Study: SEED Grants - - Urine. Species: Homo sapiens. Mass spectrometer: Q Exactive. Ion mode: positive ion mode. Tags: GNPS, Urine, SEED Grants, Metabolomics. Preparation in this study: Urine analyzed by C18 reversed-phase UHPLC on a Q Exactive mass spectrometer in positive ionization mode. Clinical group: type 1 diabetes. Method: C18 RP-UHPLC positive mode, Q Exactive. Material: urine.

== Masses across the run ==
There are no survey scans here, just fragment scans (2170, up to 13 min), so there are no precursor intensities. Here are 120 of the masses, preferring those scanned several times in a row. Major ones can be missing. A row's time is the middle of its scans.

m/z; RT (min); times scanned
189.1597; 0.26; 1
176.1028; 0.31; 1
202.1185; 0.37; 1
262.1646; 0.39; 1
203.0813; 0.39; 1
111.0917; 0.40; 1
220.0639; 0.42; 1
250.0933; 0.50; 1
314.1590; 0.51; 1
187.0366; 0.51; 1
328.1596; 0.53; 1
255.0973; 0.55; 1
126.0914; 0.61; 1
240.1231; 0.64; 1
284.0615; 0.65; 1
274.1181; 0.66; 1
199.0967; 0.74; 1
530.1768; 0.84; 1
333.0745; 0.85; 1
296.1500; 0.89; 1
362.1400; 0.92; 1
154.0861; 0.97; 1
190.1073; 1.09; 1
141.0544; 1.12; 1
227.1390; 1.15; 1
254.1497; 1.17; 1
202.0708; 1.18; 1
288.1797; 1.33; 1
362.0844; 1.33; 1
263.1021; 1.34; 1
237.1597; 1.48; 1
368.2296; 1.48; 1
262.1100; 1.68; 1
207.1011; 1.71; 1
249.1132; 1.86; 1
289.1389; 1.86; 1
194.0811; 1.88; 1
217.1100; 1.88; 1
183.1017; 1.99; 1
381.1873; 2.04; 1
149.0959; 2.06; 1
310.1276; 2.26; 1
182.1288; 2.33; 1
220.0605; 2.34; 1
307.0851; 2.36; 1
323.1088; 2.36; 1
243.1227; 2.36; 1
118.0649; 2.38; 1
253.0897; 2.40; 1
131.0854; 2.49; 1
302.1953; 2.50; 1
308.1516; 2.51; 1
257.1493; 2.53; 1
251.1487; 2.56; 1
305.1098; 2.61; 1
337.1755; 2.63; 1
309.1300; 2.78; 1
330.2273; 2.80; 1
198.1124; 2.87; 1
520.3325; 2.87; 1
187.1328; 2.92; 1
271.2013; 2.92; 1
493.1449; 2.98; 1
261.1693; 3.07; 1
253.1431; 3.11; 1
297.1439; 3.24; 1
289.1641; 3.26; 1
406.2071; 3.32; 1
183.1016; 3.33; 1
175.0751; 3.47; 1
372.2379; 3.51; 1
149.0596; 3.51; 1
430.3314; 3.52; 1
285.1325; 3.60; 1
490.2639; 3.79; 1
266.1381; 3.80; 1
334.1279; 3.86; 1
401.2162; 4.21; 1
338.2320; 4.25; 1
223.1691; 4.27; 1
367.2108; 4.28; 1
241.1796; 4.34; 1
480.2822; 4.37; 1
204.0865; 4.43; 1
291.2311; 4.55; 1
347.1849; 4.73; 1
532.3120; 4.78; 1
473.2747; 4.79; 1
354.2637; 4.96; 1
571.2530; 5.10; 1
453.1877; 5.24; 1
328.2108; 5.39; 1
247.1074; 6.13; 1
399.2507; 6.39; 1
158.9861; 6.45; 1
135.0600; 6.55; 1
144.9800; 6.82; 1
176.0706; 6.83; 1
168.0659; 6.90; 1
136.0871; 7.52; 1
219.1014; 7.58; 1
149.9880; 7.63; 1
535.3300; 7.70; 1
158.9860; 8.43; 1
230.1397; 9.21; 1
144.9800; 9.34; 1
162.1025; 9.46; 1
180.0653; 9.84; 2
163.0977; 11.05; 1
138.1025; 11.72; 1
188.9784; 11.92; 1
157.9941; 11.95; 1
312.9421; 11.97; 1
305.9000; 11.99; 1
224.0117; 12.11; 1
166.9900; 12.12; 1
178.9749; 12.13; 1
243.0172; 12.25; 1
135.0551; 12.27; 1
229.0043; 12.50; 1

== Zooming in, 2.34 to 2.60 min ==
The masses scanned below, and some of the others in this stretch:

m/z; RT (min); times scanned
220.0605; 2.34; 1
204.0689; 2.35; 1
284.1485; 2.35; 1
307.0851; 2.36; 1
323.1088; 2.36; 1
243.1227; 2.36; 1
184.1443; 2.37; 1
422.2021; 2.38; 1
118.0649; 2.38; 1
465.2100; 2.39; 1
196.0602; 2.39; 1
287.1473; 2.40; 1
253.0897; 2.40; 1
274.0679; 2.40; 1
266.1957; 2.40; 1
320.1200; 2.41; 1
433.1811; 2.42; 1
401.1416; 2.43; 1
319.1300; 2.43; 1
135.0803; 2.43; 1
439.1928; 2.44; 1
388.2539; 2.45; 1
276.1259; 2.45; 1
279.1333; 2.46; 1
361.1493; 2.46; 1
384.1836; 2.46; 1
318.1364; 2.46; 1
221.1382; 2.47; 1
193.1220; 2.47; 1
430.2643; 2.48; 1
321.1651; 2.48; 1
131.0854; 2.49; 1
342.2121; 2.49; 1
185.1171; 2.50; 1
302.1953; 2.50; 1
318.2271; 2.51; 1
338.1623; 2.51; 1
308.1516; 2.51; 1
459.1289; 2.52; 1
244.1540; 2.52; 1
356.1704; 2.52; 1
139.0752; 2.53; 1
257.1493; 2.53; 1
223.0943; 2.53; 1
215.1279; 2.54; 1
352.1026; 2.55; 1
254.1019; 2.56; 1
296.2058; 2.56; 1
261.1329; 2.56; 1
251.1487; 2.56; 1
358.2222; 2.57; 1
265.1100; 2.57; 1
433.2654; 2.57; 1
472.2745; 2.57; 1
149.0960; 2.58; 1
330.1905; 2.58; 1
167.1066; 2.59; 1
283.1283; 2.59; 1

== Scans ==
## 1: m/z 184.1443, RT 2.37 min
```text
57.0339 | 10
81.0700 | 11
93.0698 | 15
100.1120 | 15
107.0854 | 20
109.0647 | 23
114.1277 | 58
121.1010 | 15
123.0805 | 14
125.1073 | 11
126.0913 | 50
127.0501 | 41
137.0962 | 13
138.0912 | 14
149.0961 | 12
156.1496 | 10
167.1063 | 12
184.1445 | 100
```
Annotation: Mass differences fit CO to 156.1496. Fragment formulas: 126.0913 C7H12NO+, 114.1277 C7H16N+, 109.0647 C7H9O+. Best ion formula, uncertain: C9H18N3O+. (p = 0.69).
Structure candidates for C9H17N3O [M+H]+, most likely first: 0.06 2-amino-4-hexyl-1,4-dihydroimidazol-5-one, CCCCCCC1N=C(N)NC1=O; 0.04 CCCCCC1C(=O)NC(=N)N1C (in silico); 0.90 other

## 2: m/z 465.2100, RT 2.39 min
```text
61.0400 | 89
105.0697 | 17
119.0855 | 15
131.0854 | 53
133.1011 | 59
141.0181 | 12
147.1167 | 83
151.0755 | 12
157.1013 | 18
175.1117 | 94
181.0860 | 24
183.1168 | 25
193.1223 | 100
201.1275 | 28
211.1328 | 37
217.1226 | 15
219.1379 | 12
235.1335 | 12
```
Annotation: By mass alone: 157.1013 C12H13+, 147.1167 C11H15+, 133.1011 C10H13+, 131.0854 C10H11+, 105.0697 C8H9+. Ranked ion formulas (unconfirmed): C19H33N2O11+ 0.14.

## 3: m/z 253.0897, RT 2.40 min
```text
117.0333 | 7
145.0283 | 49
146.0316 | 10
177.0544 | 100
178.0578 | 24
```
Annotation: Ranked ion formulas (unconfirmed): C13H17O3S+ 0.37.

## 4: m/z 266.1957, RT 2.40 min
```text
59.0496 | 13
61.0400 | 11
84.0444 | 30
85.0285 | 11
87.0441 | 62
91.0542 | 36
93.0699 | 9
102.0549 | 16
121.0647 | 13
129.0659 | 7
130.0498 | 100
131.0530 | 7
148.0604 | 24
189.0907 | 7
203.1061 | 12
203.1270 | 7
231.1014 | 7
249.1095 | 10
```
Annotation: Best ion formula, uncertain: C12H28NO5+. Another ion of the same compound would help confirm this. (p = 0.52)

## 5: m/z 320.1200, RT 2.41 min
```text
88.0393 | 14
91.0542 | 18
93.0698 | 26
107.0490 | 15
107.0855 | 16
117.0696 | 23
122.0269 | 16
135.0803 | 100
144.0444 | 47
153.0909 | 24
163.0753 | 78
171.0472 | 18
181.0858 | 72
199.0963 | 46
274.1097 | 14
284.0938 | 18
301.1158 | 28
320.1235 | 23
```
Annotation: By mass alone: 117.0696 C9H9+, 107.0855 C8H11+, 93.0698 C7H9+, 91.0542 C7H7+, 88.0393 C3H6NO2+.

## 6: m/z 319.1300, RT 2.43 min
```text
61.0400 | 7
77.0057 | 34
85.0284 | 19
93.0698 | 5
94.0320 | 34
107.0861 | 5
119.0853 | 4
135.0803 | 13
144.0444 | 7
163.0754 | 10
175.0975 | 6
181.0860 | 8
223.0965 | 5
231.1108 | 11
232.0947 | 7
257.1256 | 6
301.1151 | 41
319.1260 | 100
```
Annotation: By mass alone: 119.0853 C9H11+, 107.0861 C8H11+, 93.0698 C7H9+, 85.0284 C4H5O2+.

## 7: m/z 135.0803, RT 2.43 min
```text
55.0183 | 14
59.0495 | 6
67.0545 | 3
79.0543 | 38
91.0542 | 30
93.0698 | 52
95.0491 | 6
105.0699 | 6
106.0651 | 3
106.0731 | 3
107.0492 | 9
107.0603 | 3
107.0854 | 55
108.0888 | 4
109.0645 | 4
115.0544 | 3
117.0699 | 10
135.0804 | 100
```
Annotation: Peaks explained: 107.0854 C8H11+, 93.0698 C7H9+, 79.0543 C6H7+. Ion formula C9H11O+; adduct and structure open. (p = 1.00)

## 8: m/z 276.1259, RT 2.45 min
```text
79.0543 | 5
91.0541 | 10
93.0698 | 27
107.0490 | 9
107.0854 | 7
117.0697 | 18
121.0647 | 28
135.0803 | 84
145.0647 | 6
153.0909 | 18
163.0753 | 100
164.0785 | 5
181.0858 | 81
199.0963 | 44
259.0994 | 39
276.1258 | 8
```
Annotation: Fragments: 199.0963 C10H15O4+, 181.0858 C10H13O3+, 163.0753 C10H11O2+, 135.0803 C9H11O+. Ion formula C12H22NO4S+; adduct and structure open. (p = 0.99)

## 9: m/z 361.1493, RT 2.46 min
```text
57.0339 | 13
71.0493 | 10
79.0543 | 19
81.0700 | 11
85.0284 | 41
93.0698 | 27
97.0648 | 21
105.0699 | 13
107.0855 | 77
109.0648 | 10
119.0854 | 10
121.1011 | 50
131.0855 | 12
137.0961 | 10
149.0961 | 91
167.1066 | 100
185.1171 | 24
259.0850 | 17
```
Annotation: Assigned product ions: 167.1066 C10H15O2+, 149.0961 C10H13O+, 121.1011 C9H13+, 107.0855 C8H11+, 93.0698 C7H9+, 85.0284 C4H5O2+. Best ion formula, uncertain: C16H25O9+. (p = 0.77)

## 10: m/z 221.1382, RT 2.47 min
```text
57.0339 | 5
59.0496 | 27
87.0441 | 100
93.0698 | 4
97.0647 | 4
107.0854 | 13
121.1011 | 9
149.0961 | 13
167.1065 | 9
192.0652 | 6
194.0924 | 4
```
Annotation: Likely formula C10H20O5 ([M+H]+, ion C10H21O5+). (p = 0.97)

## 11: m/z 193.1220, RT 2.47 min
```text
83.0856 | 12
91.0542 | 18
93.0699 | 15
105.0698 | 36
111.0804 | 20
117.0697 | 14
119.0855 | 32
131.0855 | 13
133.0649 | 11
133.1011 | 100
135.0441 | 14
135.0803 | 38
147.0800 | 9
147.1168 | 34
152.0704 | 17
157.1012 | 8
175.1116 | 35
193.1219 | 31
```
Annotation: Assigned product ions: 135.0803 C9H11O+, 133.1011 C10H13+. Ion formula C12H17O2+; adduct and structure open. (p = 1.00)

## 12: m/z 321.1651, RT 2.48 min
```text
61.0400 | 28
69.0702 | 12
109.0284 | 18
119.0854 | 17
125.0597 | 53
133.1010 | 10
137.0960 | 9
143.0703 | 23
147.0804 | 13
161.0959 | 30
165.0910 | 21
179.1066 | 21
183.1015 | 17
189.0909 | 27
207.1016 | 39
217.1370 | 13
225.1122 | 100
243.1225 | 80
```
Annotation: Ranked ion formulas (unconfirmed): C13H25N2O7+ 0.55. If right, neutral C13H24N2O7, [M+H]+. If C13H25N2O7+: assigned ions: 243.1225 C12H19O5+, 225.1122 C12H17O4+.

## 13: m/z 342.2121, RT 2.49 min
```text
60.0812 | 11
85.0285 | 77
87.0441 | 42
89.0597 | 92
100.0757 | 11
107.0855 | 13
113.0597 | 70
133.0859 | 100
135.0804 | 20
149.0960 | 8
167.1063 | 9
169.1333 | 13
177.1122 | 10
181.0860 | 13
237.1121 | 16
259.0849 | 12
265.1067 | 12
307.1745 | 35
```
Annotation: Assigned ions: 133.0859 C6H13O3+, 89.0597 C4H9O2+. Likely formula C14H28O8 ([M+NH4]+, ion C14H32NO8+). (p = 0.98)

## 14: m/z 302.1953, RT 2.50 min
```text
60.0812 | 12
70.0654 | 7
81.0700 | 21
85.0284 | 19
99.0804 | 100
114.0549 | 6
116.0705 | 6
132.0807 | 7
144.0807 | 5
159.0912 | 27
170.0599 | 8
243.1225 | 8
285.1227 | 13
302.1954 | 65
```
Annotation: Fragments: 99.0804 C6H11O+, 81.0700 C6H9+. Likely formula C15H27NO5 ([M+H]+, ion C15H28NO5+). (p = 0.90).
Structure candidates for C15H27NO5 [M+H]+, most likely first: 0.12 CC1CCCC(CC(=O)OC(CC(=O)[O-])C[N+](C)(C)C)O1 (in silico); 0.03 CCC1CCC(CC(=O)OC(CC(=O)[O-])C[N+](C)(C)C)O1 (in silico); 0.85 other

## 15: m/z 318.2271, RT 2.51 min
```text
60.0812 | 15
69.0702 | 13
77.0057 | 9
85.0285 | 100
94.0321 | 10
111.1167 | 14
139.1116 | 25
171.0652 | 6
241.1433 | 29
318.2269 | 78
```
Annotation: Peaks explained: 241.1433 C13H21O4+, 139.1116 C9H15O+, 111.1167 C8H15+, 85.0285 C4H5O2+, 69.0702 C5H9+, 60.0812 C3H10N+. Fragments are those of a acylcarnitine. Mass fits CAR 9:0;O, C16H31NO5, as [M+H]+.

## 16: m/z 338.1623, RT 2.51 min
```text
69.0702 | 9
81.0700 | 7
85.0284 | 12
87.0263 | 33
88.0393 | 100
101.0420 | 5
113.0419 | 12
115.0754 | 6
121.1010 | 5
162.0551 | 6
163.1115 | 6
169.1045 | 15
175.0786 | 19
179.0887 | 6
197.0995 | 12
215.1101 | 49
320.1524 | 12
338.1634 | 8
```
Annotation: Mass differences fit H2O to 320.1524. Ranked ion formulas (unconfirmed): C14H28NO6S+ 0.88. If right, neutral C14H27NO6S, [M+H]+. If C14H28NO6S+: peaks explained: 215.1101 C11H19O2S+, 175.0786 C8H15O2S+, 88.0393 C3H6NO2+, 87.0263 C4H7S+.

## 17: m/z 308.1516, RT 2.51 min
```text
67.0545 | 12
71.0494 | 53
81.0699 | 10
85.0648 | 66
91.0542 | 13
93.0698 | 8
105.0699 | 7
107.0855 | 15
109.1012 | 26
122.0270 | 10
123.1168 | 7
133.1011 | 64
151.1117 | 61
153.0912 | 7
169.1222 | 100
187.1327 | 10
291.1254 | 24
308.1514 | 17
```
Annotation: Assigned ions: 169.1222 C10H17O2+, 133.1011 C10H13+, 85.0648 C5H9O+. Ion formula C13H26NO5S+; adduct and structure open. (p = 0.98)

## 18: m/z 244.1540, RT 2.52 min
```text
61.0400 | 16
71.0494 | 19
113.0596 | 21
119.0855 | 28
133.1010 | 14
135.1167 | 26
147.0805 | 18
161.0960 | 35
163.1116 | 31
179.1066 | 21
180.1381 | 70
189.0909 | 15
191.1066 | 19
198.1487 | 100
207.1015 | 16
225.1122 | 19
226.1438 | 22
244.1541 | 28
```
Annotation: Peaks explained: 198.1487 C11H20NO2+, 180.1381 C11H18NO+. Ion formula C12H22NO4+; adduct and structure open. (p = 1.00)

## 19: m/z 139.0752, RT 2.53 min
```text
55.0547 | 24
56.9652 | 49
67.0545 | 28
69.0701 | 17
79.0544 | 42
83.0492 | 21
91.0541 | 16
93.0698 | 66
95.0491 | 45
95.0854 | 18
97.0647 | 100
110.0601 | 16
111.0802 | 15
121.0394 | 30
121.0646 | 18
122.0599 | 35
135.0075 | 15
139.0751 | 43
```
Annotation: Ion formula C8H11O2+; adduct and structure open. (p = 0.99)

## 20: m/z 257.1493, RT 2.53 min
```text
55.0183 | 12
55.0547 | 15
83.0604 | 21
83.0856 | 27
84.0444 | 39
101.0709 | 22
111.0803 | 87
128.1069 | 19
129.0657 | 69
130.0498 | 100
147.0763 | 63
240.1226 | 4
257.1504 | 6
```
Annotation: Peaks explained: 130.0498 C5H8NO3+, 129.0657 C5H9N2O2+, 111.0803 C7H11O+. Ion formula C12H21N2O4+; adduct and structure open. (p = 1.00)

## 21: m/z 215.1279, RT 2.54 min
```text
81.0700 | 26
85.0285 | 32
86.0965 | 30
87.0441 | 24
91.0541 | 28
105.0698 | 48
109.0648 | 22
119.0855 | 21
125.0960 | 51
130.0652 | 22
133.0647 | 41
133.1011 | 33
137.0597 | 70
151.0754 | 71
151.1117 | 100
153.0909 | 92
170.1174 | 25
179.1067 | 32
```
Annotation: Mass differences fit 2 H2O to 179.1067, CH2O2 + H2O to 151.1117. By mass alone: 130.0652 C9H8N+, 87.0441 C4H7O2+, 86.0965 C5H12N+, 85.0285 C4H5O2+, 81.0700 C6H9+.

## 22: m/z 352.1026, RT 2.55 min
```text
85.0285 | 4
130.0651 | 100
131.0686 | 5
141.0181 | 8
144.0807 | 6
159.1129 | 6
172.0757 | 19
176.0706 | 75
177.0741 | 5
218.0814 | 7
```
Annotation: Likely formula C16H17NO8 ([M+H]+, ion C16H18NO8+). (p = 1.00).
Structure candidates for C16H17NO8 [M+H]+, most likely first: 0.19 O=C(O)Cc1cn(C2OC(C(=O)O)C(O)C(O)C2O)c2ccccc12 (in silico); 0.04 Indolylacetylglucuronide, O=C(Cc1c[nH]c2ccccc12)OC1OC(C(=O)O)C(O)C(O)C1O; 0.77 other

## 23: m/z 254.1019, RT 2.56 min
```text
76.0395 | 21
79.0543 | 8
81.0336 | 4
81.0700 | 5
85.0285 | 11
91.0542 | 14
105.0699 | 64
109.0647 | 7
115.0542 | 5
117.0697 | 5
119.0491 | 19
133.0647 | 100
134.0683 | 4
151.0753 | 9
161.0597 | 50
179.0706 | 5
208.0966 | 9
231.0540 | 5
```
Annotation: Fragments: 133.0647 C9H9O+, 105.0699 C8H9+. Likely formula C12H15NO5 ([M+H]+, ion C12H16NO5+). (p = 0.81)

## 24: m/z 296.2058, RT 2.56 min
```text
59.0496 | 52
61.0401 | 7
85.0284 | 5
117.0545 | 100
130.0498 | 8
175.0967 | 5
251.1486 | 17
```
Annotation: Mass differences fit C2H7N to 251.1486. Best ion formula, uncertain: C13H30NO6+. This spectrum alone may not be enough to confirm it. (p = 0.56)

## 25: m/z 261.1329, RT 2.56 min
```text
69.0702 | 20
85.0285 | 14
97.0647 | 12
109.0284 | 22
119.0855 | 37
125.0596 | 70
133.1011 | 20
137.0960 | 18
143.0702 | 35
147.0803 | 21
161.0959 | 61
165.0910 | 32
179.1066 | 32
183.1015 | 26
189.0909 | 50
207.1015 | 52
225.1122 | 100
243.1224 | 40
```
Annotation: Fragments: 225.1122 C12H17O4+, 161.0959 C11H13O+, 125.0596 C7H9O2+. Likely formula C12H20O6 ([M+H]+, ion C12H21O6+). (p = 0.98)

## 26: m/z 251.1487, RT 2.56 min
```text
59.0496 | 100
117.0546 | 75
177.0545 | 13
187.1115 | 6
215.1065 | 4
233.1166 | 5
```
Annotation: Best ion formula, uncertain: C12H19N4O2+. This spectrum alone may not be enough to confirm it. (p = 0.62).
Structure candidates for C12H18N4O2 [M+H]+, most likely first: 0.16 CC(=CCCO)N(C=O)Cc1cnc(C)nc1N; 0.03 CCC(=O)C(C)N(C=O)Cc1cnc(C)nc1N (in silico); 0.81 other

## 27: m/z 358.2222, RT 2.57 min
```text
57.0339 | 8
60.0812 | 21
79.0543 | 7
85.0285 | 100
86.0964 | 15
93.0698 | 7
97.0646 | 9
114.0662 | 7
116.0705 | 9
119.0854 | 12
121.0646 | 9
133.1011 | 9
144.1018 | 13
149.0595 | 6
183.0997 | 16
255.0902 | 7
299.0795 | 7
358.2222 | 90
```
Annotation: Assigned product ions: 144.1018 C7H14NO2+, 86.0964 C5H12N+, 85.0285 C4H5O2+, 60.0812 C3H10N+. Fragments are those of a acylcarnitine. Mass fits CAR 11:2;O2, C18H31NO6, as [M+H]+.

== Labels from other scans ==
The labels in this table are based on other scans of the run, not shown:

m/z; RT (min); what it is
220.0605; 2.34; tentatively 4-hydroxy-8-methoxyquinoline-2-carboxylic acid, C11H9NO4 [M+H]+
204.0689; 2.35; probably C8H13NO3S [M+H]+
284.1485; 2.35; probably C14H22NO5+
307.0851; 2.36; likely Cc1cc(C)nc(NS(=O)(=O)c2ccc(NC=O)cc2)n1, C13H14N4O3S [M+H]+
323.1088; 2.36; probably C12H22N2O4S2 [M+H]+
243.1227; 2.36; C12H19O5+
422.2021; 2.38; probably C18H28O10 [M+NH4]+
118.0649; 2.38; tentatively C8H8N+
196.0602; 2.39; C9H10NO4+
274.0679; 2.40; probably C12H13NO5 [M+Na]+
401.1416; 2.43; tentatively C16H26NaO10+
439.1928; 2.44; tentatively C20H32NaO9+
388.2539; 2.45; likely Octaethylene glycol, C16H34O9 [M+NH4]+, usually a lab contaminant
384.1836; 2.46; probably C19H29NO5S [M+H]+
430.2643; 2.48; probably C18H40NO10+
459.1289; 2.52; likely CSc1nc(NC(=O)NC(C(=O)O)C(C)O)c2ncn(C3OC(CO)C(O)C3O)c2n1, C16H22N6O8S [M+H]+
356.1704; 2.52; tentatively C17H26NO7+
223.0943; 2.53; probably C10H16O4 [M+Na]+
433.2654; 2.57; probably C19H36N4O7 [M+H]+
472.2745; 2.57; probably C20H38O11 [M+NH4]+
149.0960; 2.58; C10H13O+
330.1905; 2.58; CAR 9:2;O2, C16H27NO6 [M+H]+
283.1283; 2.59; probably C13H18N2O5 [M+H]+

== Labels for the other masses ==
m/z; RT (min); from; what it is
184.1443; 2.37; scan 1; tentatively C9H18N3O+
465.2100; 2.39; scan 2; unlabelled
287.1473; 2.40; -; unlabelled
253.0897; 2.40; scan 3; unlabelled
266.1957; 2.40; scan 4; tentatively C12H28NO5+
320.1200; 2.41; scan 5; unlabelled
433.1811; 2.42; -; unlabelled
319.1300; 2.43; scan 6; unlabelled
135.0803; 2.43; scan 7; C9H11O+
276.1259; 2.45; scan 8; C12H22NO4S+
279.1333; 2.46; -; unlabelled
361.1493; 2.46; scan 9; tentatively C16H25O9+
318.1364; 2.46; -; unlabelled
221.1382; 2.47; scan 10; probably C10H20O5 [M+H]+
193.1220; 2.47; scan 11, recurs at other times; C12H17O2+ (perhaps background, or a peak's tail)
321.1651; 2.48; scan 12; unlabelled
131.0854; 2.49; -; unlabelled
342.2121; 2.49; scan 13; probably C14H28O8 [M+NH4]+
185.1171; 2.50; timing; probably [M+H-2H2O]+ of the molecule that gives 221.1382 (C10H20O5)
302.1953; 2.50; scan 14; probably C15H27NO5 [M+H]+
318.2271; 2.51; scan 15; CAR 9:0;O, C16H31NO5 [M+H]+
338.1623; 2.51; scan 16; unlabelled
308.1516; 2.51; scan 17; C13H26NO5S+
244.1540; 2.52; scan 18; C12H22NO4+
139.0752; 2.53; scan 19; C8H11O2+
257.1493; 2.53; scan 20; C12H21N2O4+
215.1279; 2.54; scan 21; unlabelled
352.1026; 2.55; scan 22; probably C16H17NO8 [M+H]+
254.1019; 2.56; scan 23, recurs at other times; probably C12H15NO5 [M+H]+ (perhaps background, or a peak's tail)
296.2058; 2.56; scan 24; tentatively C13H30NO6+
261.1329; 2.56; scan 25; probably C12H20O6 [M+H]+
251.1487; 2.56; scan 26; tentatively C12H19N4O2+
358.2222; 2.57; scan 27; CAR 11:2;O2, C18H31NO6 [M+H]+
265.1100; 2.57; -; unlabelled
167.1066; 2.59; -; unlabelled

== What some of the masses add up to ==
- At 2.47 min, 2 masses probably come from one molecule, C10H20O5: 221.1382 [M+H]+ and 185.1171 [M+H-2H2O]+.